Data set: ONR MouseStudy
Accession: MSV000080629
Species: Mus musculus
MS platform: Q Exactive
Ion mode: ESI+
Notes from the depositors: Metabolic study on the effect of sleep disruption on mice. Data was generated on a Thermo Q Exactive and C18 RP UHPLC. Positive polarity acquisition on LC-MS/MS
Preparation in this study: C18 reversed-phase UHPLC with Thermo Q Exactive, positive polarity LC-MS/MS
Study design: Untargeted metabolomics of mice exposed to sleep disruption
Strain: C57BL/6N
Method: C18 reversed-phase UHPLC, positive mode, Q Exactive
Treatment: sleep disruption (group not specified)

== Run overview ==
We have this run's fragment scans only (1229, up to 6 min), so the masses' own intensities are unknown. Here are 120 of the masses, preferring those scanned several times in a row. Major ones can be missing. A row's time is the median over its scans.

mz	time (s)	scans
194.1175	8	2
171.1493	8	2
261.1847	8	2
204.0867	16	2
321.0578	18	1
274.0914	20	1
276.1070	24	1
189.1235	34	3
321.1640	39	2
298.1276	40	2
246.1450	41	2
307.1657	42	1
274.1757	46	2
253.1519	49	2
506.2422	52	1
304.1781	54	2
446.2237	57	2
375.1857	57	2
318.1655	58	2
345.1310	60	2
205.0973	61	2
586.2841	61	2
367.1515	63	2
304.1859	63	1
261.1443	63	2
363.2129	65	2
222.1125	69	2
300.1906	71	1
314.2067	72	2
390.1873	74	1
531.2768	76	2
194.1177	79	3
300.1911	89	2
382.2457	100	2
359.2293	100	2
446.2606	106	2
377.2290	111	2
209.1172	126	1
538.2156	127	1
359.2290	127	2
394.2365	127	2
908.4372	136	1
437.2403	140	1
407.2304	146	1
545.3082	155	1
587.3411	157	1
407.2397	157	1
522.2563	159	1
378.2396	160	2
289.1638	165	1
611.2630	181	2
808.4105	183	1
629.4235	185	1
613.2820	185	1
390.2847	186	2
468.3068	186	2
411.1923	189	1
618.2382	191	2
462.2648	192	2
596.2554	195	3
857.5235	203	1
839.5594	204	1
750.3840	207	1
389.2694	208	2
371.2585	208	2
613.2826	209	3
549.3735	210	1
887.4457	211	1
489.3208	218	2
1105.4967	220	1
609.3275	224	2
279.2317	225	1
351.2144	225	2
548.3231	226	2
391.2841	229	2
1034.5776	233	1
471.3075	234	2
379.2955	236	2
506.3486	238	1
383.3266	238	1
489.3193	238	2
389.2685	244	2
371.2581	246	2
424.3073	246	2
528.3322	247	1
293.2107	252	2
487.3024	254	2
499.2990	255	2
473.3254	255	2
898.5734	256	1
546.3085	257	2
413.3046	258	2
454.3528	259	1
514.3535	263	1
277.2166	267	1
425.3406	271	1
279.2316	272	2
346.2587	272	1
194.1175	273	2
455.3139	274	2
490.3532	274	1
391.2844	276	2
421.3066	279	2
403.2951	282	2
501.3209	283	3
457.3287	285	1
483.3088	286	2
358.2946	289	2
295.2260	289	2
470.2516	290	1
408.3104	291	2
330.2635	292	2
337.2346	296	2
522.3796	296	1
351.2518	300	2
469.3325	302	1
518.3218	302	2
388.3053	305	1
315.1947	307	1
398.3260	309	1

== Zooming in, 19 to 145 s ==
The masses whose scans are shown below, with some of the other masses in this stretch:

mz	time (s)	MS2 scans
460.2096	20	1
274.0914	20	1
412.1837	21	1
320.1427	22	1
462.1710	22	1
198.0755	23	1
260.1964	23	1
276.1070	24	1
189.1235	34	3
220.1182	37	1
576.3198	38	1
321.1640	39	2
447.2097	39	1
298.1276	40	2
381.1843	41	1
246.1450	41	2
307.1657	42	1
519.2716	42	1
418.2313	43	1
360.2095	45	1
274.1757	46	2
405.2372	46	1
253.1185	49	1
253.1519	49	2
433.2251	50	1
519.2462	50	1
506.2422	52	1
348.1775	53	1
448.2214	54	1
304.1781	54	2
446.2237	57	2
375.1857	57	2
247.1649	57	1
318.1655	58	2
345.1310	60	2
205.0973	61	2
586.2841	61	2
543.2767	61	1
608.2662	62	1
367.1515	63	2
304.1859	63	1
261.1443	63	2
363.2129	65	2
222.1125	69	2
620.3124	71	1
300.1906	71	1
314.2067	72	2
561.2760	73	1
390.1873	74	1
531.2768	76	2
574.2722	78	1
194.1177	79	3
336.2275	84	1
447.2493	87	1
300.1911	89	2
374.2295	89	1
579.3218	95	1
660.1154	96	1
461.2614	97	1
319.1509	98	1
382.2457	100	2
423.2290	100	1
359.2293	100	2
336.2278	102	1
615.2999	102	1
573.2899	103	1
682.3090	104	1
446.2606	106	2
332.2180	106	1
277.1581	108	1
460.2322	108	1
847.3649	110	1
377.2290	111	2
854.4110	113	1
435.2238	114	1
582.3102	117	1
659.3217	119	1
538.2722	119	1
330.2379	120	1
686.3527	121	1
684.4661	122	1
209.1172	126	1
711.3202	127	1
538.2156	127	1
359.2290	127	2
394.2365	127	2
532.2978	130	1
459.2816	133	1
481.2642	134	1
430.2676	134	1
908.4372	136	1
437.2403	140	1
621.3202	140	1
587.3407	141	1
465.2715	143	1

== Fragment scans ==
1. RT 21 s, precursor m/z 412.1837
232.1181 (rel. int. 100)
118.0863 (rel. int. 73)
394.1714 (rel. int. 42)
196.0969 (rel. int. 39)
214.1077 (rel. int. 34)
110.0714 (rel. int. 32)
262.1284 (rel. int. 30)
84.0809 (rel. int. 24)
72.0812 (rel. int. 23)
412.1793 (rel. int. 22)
Small ions: 118.0863 C5H12NO2+, 84.0809 C5H10N+, 72.0812 C4H10N+. Tentative formulas, best first: C20H27N3NaO5+ 0.13. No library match.

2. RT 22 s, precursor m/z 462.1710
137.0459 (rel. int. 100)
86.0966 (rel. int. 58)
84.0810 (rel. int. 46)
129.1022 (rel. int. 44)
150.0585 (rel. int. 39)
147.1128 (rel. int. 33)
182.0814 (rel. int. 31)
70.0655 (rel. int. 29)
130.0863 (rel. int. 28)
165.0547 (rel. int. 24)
Small ions: 147.1128 C6H15N2O2+, 86.0966 C5H12N+, 84.0810 C5H10N+, 70.0655 C4H8N+. No formula scored well. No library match.

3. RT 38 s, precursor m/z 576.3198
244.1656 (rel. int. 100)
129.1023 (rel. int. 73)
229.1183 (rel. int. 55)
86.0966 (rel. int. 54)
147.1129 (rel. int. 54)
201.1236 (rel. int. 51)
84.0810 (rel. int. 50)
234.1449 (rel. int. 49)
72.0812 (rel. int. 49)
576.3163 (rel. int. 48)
Small ions: 147.1129 C6H15N2O2+, 86.0966 C5H12N+, 84.0810 C5H10N+, 72.0812 C4H10N+. No formula scored well. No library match.

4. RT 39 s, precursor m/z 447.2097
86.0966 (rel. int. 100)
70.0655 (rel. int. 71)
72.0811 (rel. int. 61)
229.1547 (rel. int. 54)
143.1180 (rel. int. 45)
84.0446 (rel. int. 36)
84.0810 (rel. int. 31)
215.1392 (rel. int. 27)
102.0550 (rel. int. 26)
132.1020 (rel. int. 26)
Likely formula C18H30N4O9 ([M+H]+, ion C18H31N4O9+).
Peak assignments: 70.0655 C4H8N+; 72.0811 C4H10N+; 84.0446 C4H6NO+; 84.0810 C5H10N+; 86.0966 C5H12N+; 102.0550 C4H8NO2+; 132.1020 C6H14NO2+; 143.1180 C7H15N2O+; 215.1392 C10H19N2O3+; 229.1547 C11H21N2O3+

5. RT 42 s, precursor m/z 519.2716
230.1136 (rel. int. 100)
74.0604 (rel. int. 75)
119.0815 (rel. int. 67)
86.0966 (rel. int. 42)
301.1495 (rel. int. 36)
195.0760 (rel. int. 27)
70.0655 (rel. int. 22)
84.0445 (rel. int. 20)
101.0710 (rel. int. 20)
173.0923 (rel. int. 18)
Small ions: 119.0815 C4H11N2O2+, 101.0710 C4H9N2O+, 86.0966 C5H12N+, 84.0445 C4H6NO+, 74.0604 C3H8NO+, 70.0655 C4H8N+. No formula scored well. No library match.

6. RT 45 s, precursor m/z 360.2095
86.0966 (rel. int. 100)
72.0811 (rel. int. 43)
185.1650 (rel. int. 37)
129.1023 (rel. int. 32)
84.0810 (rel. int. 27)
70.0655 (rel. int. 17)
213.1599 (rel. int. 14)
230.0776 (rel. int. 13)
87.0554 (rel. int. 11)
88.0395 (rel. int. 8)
Small ions: 88.0395 C3H6NO2+, 87.0554 C3H7N2O+, 86.0966 C5H12N+, 84.0810 C5H10N+, 72.0811 C4H10N+, 70.0655 C4H8N+. No formula scored well. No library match.

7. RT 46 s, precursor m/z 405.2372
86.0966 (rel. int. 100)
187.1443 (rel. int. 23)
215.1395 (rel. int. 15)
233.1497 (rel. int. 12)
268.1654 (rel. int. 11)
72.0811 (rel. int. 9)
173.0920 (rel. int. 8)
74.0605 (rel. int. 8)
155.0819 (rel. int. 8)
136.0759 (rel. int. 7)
Tentative formulas, best first: C22H33N2O5+ 0.51. If right, neutral C22H32N2O5, [M+H]+. Assuming C22H33N2O5+: assigned ions: 233.1497 C10H21N2O4+, 215.1395 C10H19N2O3+, 187.1443 C9H19N2O2+, 173.0920 C7H13N2O3+, 155.0819 C7H11N2O2+, 136.0759 C8H10NO+, 86.0966 C5H12N+, 74.0605 C3H8NO+, 72.0811 C4H10N+. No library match.

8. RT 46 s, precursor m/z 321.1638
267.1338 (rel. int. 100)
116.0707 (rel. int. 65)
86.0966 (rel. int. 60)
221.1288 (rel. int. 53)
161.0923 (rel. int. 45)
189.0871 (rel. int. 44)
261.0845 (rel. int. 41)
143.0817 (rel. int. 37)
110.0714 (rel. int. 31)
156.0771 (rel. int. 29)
Small ions: 116.0707 C5H10NO2+, 86.0966 C5H12N+. No formula scored well. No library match.

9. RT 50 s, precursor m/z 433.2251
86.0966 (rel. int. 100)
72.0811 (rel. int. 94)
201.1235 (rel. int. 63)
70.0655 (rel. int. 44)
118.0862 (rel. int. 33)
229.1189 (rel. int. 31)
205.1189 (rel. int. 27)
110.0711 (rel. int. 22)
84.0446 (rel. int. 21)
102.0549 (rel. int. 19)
Small ions: 118.0862 C5H12NO2+, 110.0711 C5H8N3+, 102.0549 C4H8NO2+, 86.0966 C5H12N+, 84.0446 C4H6NO+, 72.0811 C4H10N+, 70.0655 C4H8N+. No formula scored well. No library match.

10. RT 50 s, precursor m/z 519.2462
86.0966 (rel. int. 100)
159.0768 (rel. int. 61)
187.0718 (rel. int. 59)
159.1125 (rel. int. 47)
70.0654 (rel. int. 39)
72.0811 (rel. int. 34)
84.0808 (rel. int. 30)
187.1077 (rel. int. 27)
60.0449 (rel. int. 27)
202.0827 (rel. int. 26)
Small ions: 86.0966 C5H12N+, 84.0808 C5H10N+, 72.0811 C4H10N+, 70.0654 C4H8N+, 60.0449 C2H6NO+. No formula scored well. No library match.

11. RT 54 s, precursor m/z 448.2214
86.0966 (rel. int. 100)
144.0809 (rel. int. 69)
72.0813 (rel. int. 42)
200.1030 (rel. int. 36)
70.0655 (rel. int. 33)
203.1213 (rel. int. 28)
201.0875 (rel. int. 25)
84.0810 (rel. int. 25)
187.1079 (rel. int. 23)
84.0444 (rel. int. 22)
Likely formula C18H33N5O6S ([M+H]+, ion C18H34N5O6S+).
Peak assignments: 70.0655 C4H8N+; 72.0813 C4H10N+; 84.0444 C4H6NO+; 84.0810 C5H10N+; 86.0966 C5H12N+; 144.0809 C10H10N+; 187.1079 C8H15N2O3+; 200.1030 C8H14N3O3+; 201.0875 C8H13N2O4+; 203.1213 C9H19N2OS+

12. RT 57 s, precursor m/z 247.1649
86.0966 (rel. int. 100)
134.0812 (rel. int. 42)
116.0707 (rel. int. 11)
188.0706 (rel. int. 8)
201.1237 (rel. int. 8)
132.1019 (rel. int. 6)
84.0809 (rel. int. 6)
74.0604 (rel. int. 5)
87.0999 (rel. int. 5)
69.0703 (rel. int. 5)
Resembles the [M+H]+ spectrum of Leu-met (CSCCC(NC(=O)C(N)CC(C)C)C(=O)O, m/z 263.1424); the precursor differs by +O -S. (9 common, 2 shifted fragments) That gives C11H22N2O4 ([M+H]+). The scaffold is a hypothesis.
Peak assignments: 69.0703 C5H9+; 84.0809 C5H10N+; 86.0966 C5H12N+; 116.0707 C5H10NO2+; 132.1019 C6H14NO2+; 134.0812 C5H12NO3+

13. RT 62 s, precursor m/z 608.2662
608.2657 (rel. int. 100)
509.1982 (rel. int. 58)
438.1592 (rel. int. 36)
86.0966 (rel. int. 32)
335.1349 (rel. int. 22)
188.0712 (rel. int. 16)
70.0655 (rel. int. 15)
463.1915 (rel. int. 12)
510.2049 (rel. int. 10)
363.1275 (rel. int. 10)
Likely formula C24H39N7O10 ([M+Na]+, ion C24H39N7NaO10+). Class: Polypeptides. Another ion of the same compound would help confirm this.
Peak assignments: 70.0655 C4H8N+; 86.0966 C5H12N+; 188.0712 C11H10NO2+; 608.2657 C24H39N7NaO10+ precursor

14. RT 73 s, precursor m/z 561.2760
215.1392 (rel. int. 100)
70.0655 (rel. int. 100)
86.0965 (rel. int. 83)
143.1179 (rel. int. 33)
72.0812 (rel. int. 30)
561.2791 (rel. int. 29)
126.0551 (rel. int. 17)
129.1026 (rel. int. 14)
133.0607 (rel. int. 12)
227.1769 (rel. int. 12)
Small ions: 129.1026 C6H13N2O+, 86.0965 C5H12N+, 72.0812 C4H10N+, 70.0655 C4H8N+. Tentative formulas, best first: C24H41N4O11+ 0.10. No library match.

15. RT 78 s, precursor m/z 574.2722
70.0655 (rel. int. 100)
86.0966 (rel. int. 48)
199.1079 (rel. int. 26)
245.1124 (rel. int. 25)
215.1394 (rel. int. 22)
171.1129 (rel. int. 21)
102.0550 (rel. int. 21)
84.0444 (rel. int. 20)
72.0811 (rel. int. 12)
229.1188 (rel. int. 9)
Likely formula C24H39N5O11 ([M+H]+, ion C24H40N5O11+).
Peak assignments: 70.0655 C4H8N+; 72.0811 C4H10N+; 84.0444 C4H6NO+; 86.0966 C5H12N+; 102.0550 C4H8NO2+; 171.1129 C8H15N2O2+; 199.1079 C9H15N2O3+; 215.1394 C10H19N2O3+; 229.1188 C10H17N2O4+; 245.1124 C10H17N2O5+

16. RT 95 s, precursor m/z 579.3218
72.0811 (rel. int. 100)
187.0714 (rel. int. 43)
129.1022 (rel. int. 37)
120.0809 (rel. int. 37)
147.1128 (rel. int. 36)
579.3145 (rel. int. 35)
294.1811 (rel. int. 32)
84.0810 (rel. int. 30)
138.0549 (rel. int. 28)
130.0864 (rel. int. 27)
Small ions: 147.1128 C6H15N2O2+, 120.0809 C8H10N+, 84.0810 C5H10N+, 72.0811 C4H10N+. No formula scored well. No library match.

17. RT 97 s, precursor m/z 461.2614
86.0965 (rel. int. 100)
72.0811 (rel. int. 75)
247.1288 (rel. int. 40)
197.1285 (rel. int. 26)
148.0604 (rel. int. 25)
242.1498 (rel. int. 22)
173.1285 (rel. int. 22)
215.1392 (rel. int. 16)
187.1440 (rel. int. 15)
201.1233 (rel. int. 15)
Small ions: 86.0965 C5H12N+, 72.0811 C4H10N+. No formula scored well. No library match.

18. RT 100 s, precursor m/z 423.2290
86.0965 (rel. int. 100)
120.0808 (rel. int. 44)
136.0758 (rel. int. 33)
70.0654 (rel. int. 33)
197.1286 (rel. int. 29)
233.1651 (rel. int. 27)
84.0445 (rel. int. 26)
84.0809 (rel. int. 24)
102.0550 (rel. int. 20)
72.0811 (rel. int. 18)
Small ions: 120.0808 C8H10N+, 102.0550 C4H8NO2+, 86.0965 C5H12N+, 84.0809 C5H10N+, 84.0445 C4H6NO+, 72.0811 C4H10N+, 70.0654 C4H8N+. Tentative formulas, best first: C25H31N2O4+ 0.08. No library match.

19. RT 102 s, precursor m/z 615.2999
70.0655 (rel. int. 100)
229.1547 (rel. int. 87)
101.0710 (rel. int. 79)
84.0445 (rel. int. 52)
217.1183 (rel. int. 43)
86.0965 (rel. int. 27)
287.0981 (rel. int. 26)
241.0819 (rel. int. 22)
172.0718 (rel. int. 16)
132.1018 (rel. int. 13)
Likely formula C26H42N6O11 ([M+H]+, ion C26H43N6O11+).
Peak assignments: 70.0655 C4H8N+; 84.0445 C4H6NO+; 86.0965 C5H12N+; 101.0710 C4H9N2O+; 132.1018 C6H14NO2+; 172.0718 C6H10N3O3+; 217.1183 C9H17N2O4+; 229.1547 C11H21N2O3+

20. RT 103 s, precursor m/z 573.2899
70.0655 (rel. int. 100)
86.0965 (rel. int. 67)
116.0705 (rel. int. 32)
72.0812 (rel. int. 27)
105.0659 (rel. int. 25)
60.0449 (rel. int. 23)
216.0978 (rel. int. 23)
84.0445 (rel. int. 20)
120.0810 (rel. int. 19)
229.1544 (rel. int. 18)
Small ions: 120.0810 C8H10N+, 116.0705 C5H10NO2+, 105.0659 C3H9N2O2+, 86.0965 C5H12N+, 84.0445 C4H6NO+, 72.0812 C4H10N+, 70.0655 C4H8N+, 60.0449 C2H6NO+. No formula scored well. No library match.

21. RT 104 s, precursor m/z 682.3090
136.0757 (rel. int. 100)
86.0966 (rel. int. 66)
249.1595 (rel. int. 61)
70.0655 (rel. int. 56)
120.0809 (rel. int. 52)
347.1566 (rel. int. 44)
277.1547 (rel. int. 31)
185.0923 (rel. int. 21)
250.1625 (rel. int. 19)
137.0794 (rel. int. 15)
Ion formula probably C34H44N5O10+.
Peak assignments: 70.0655 C4H8N+; 86.0966 C5H12N+; 120.0809 C8H10N+; 136.0757 C8H10NO+; 185.0923 C8H13N2O3+; 249.1595 C14H21N2O2+; 277.1547 C15H21N2O3+; 347.1566 C13H23N4O7+

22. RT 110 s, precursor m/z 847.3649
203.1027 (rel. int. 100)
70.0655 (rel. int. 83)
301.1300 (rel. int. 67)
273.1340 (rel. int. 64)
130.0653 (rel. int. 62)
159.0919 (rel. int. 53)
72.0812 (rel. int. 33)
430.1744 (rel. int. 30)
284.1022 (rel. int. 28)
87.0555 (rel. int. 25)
Small ions: 159.0919 C10H11N2+, 130.0653 C9H8N+, 87.0555 C3H7N2O+, 72.0812 C4H10N+, 70.0655 C4H8N+. No formula scored well. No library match.

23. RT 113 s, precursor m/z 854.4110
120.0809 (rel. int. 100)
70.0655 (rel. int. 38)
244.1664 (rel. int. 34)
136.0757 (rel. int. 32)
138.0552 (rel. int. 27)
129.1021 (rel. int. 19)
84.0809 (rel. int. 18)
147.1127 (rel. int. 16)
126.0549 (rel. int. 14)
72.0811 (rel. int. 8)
Small ions: 147.1127 C6H15N2O2+, 138.0552 C7H8NO2+, 120.0809 C8H10N+, 84.0809 C5H10N+, 72.0811 C4H10N+, 70.0655 C4H8N+. No formula scored well. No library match.

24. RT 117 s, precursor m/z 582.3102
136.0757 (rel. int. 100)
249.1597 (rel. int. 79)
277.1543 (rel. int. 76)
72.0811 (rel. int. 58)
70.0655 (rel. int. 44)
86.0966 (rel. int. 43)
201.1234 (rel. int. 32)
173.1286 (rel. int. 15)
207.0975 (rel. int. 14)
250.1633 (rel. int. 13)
Small ions: 86.0966 C5H12N+, 72.0811 C4H10N+, 70.0655 C4H8N+. No formula scored well. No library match.

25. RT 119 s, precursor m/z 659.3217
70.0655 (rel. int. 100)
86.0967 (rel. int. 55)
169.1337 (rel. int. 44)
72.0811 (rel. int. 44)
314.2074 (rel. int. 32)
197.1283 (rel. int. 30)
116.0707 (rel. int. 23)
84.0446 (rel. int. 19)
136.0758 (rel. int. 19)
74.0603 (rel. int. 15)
Small ions: 116.0707 C5H10NO2+, 86.0967 C5H12N+, 84.0446 C4H6NO+, 74.0603 C3H8NO+, 72.0811 C4H10N+, 70.0655 C4H8N+. No formula scored well. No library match.

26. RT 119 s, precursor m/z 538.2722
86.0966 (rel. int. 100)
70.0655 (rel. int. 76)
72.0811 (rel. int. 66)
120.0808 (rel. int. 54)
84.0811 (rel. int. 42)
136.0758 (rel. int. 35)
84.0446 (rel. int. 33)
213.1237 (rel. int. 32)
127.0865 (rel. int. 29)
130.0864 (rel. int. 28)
Small ions: 130.0864 C6H12NO2+, 120.0808 C8H10N+, 86.0966 C5H12N+, 84.0811 C5H10N+, 84.0446 C4H6NO+, 72.0811 C4H10N+, 70.0655 C4H8N+. No formula scored well. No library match.

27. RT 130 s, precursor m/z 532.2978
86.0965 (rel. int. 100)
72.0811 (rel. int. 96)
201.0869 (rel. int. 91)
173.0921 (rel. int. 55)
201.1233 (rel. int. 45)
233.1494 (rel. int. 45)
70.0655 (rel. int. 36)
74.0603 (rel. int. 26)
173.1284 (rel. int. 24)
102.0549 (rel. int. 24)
Likely formula C23H41N5O9 ([M+H]+, ion C23H42N5O9+).
Peak assignments: 70.0655 C4H8N+; 72.0811 C4H10N+; 74.0603 C3H8NO+; 86.0965 C5H12N+; 102.0549 C4H8NO2+; 173.0921 C7H13N2O3+; 173.1284 C8H17N2O2+; 201.0869 C8H13N2O4+; 201.1233 C9H17N2O3+; 233.1494 C10H21N2O4+

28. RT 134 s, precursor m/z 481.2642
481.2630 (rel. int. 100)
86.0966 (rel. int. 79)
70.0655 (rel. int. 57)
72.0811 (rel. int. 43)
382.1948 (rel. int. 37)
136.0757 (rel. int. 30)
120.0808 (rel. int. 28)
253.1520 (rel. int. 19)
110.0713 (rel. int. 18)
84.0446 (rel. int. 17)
Small ions: 120.0808 C8H10N+, 86.0966 C5H12N+, 84.0446 C4H6NO+, 72.0811 C4H10N+, 70.0655 C4H8N+. No formula scored well. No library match.

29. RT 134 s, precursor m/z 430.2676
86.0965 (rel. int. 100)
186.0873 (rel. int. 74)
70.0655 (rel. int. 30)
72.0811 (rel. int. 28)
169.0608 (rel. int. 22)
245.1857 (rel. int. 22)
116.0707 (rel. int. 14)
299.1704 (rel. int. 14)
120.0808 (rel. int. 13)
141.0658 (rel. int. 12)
Likely formula C19H35N5O6 ([M+H]+, ion C19H36N5O6+).
Peak assignments: 70.0655 C4H8N+; 72.0811 C4H10N+; 86.0965 C5H12N+; 116.0707 C5H10NO2+; 120.0808 C8H10N+; 141.0658 C6H9N2O2+; 169.0608 C7H9N2O3+; 186.0873 C7H12N3O3+; 245.1857 C12H25N2O3+; 299.1704 C13H23N4O4+

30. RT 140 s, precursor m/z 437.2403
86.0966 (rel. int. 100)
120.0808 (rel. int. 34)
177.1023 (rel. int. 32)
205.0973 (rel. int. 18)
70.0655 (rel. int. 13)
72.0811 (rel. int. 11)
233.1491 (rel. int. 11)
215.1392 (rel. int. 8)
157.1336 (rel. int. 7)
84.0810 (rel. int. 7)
Likely formula C21H32N4O6 ([M+H]+, ion C21H33N4O6+).
Peak assignments: 70.0655 C4H8N+; 72.0811 C4H10N+; 84.0810 C5H10N+; 86.0966 C5H12N+; 120.0808 C8H10N+; 157.1336 C8H17N2O+; 177.1023 C10H13N2O+; 205.0973 C11H13N2O2+; 215.1392 C10H19N2O3+; 233.1491 C10H21N2O4+

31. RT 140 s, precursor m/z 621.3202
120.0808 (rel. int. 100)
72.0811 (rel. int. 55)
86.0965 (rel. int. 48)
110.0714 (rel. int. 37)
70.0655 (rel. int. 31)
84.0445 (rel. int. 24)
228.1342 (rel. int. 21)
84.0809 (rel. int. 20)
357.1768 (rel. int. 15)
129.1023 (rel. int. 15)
Ion formula probably C29H45N6O9+.
Peak assignments: 70.0655 C4H8N+; 72.0811 C4H10N+; 84.0445 C4H6NO+; 84.0809 C5H10N+; 86.0965 C5H12N+; 110.0714 C5H8N3+; 120.0808 C8H10N+; 129.1023 C6H13N2O+; 228.1342 C10H18N3O3+; 357.1768 C15H25N4O6+

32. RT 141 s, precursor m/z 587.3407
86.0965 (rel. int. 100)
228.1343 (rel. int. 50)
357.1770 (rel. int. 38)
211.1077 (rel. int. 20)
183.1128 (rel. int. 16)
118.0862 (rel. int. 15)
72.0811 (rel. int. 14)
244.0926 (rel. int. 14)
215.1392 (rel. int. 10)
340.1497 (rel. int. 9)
Likely formula C26H46N6O9 ([M+H]+, ion C26H47N6O9+). Class: Polypeptides.
Peak assignments: 72.0811 C4H10N+; 86.0965 C5H12N+; 118.0862 C5H12NO2+; 183.1128 C9H15N2O2+; 211.1077 C10H15N2O3+; 215.1392 C10H19N2O3+; 228.1343 C10H18N3O3+; 244.0926 C9H14N3O5+; 340.1497 C15H22N3O6+; 357.1770 C15H25N4O6+

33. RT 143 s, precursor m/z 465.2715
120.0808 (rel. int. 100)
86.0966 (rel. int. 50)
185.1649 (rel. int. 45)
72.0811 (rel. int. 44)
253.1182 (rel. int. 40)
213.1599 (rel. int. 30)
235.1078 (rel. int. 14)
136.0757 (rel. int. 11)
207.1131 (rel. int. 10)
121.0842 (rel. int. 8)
The ion is C23H37N4O6+.
Peak assignments: 72.0811 C4H10N+; 86.0966 C5H12N+; 120.0808 C8H10N+; 136.0757 C8H10NO+; 185.1649 C10H21N2O+; 207.1131 C11H15N2O2+; 213.1599 C11H21N2O2+; 235.1078 C12H15N2O3+; 253.1182 C12H17N2O4+

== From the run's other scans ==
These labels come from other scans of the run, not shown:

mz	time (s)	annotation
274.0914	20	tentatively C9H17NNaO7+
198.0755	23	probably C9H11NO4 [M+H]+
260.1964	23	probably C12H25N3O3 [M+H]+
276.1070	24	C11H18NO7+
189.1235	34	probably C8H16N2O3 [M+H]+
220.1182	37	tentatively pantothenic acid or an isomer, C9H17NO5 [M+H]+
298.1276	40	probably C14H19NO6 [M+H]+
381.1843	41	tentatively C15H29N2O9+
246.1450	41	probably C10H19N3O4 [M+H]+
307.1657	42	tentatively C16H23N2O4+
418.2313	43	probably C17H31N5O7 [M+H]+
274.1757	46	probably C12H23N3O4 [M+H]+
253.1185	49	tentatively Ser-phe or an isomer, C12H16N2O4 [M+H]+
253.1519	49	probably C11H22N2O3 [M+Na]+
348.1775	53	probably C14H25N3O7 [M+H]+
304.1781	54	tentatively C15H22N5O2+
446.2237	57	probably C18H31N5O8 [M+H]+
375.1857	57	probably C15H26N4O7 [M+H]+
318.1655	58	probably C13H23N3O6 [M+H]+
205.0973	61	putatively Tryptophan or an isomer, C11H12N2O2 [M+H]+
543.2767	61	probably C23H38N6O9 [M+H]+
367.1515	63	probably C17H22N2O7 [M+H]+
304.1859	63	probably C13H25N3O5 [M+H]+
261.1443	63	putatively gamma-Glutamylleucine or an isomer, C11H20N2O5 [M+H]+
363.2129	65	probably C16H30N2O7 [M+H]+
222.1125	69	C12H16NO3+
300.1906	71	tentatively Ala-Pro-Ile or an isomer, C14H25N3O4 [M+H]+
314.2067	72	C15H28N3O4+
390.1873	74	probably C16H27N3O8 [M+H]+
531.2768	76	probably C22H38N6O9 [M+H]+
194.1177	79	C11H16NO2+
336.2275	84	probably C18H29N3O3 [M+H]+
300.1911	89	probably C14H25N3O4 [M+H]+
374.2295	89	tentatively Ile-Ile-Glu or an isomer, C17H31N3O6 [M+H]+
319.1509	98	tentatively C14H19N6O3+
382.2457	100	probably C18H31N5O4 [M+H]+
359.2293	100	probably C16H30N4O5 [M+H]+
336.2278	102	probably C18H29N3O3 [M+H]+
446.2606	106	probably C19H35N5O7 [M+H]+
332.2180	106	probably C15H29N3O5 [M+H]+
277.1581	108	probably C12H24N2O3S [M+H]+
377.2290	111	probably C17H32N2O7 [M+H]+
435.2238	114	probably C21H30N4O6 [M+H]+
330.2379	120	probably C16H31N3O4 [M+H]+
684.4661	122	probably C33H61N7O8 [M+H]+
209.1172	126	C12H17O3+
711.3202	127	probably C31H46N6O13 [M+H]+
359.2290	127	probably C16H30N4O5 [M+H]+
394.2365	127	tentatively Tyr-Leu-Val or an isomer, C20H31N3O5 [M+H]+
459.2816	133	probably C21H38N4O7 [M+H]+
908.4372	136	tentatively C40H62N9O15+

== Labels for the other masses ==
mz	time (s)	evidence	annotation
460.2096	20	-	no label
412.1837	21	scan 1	no label
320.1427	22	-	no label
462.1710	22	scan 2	no label
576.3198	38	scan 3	no label
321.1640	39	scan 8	no label
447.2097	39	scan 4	probably C18H30N4O9 [M+H]+
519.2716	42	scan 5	no label
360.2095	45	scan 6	no label
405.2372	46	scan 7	no label
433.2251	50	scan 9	no label
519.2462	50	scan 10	no label
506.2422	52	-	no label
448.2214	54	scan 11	probably C18H33N5O6S [M+H]+
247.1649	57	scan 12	probably C11H22N2O4 [M+H]+
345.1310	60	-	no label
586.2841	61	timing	probably [M+H]+ of the molecule that gives 608.2662 (C24H39N7O10)
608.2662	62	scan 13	probably C24H39N7O10 [M+Na]+
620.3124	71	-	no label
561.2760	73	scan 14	no label
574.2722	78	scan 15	probably C24H39N5O11 [M+H]+
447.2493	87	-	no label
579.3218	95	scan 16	no label
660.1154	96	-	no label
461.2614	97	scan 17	no label
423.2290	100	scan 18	no label
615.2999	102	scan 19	probably C26H42N6O11 [M+H]+
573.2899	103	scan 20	no label
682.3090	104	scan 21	tentatively C34H44N5O10+
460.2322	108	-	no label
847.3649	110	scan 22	no label
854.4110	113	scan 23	no label
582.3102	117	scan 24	no label
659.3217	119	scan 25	no label
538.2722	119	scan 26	no label
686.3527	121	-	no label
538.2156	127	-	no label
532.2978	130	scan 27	probably C23H41N5O9 [M+H]+
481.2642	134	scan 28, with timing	probably [M+Na]+ of the molecule that gives 459.2816 (C21H38N4O7)
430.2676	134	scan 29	probably C19H35N5O6 [M+H]+
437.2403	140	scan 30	probably C21H32N4O6 [M+H]+
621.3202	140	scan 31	tentatively C29H45N6O9+
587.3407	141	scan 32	probably C26H46N6O9 [M+H]+
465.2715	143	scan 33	C23H37N4O6+

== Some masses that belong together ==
- At 62 s, 2 masses probably come from one molecule, C24H39N7O10: 608.2662 [M+Na]+ and 586.2841 [M+H]+.
- At 133 s, 2 masses probably come from one molecule, C21H38N4O7: 459.2816 [M+H]+ and 481.2642 [M+Na]+.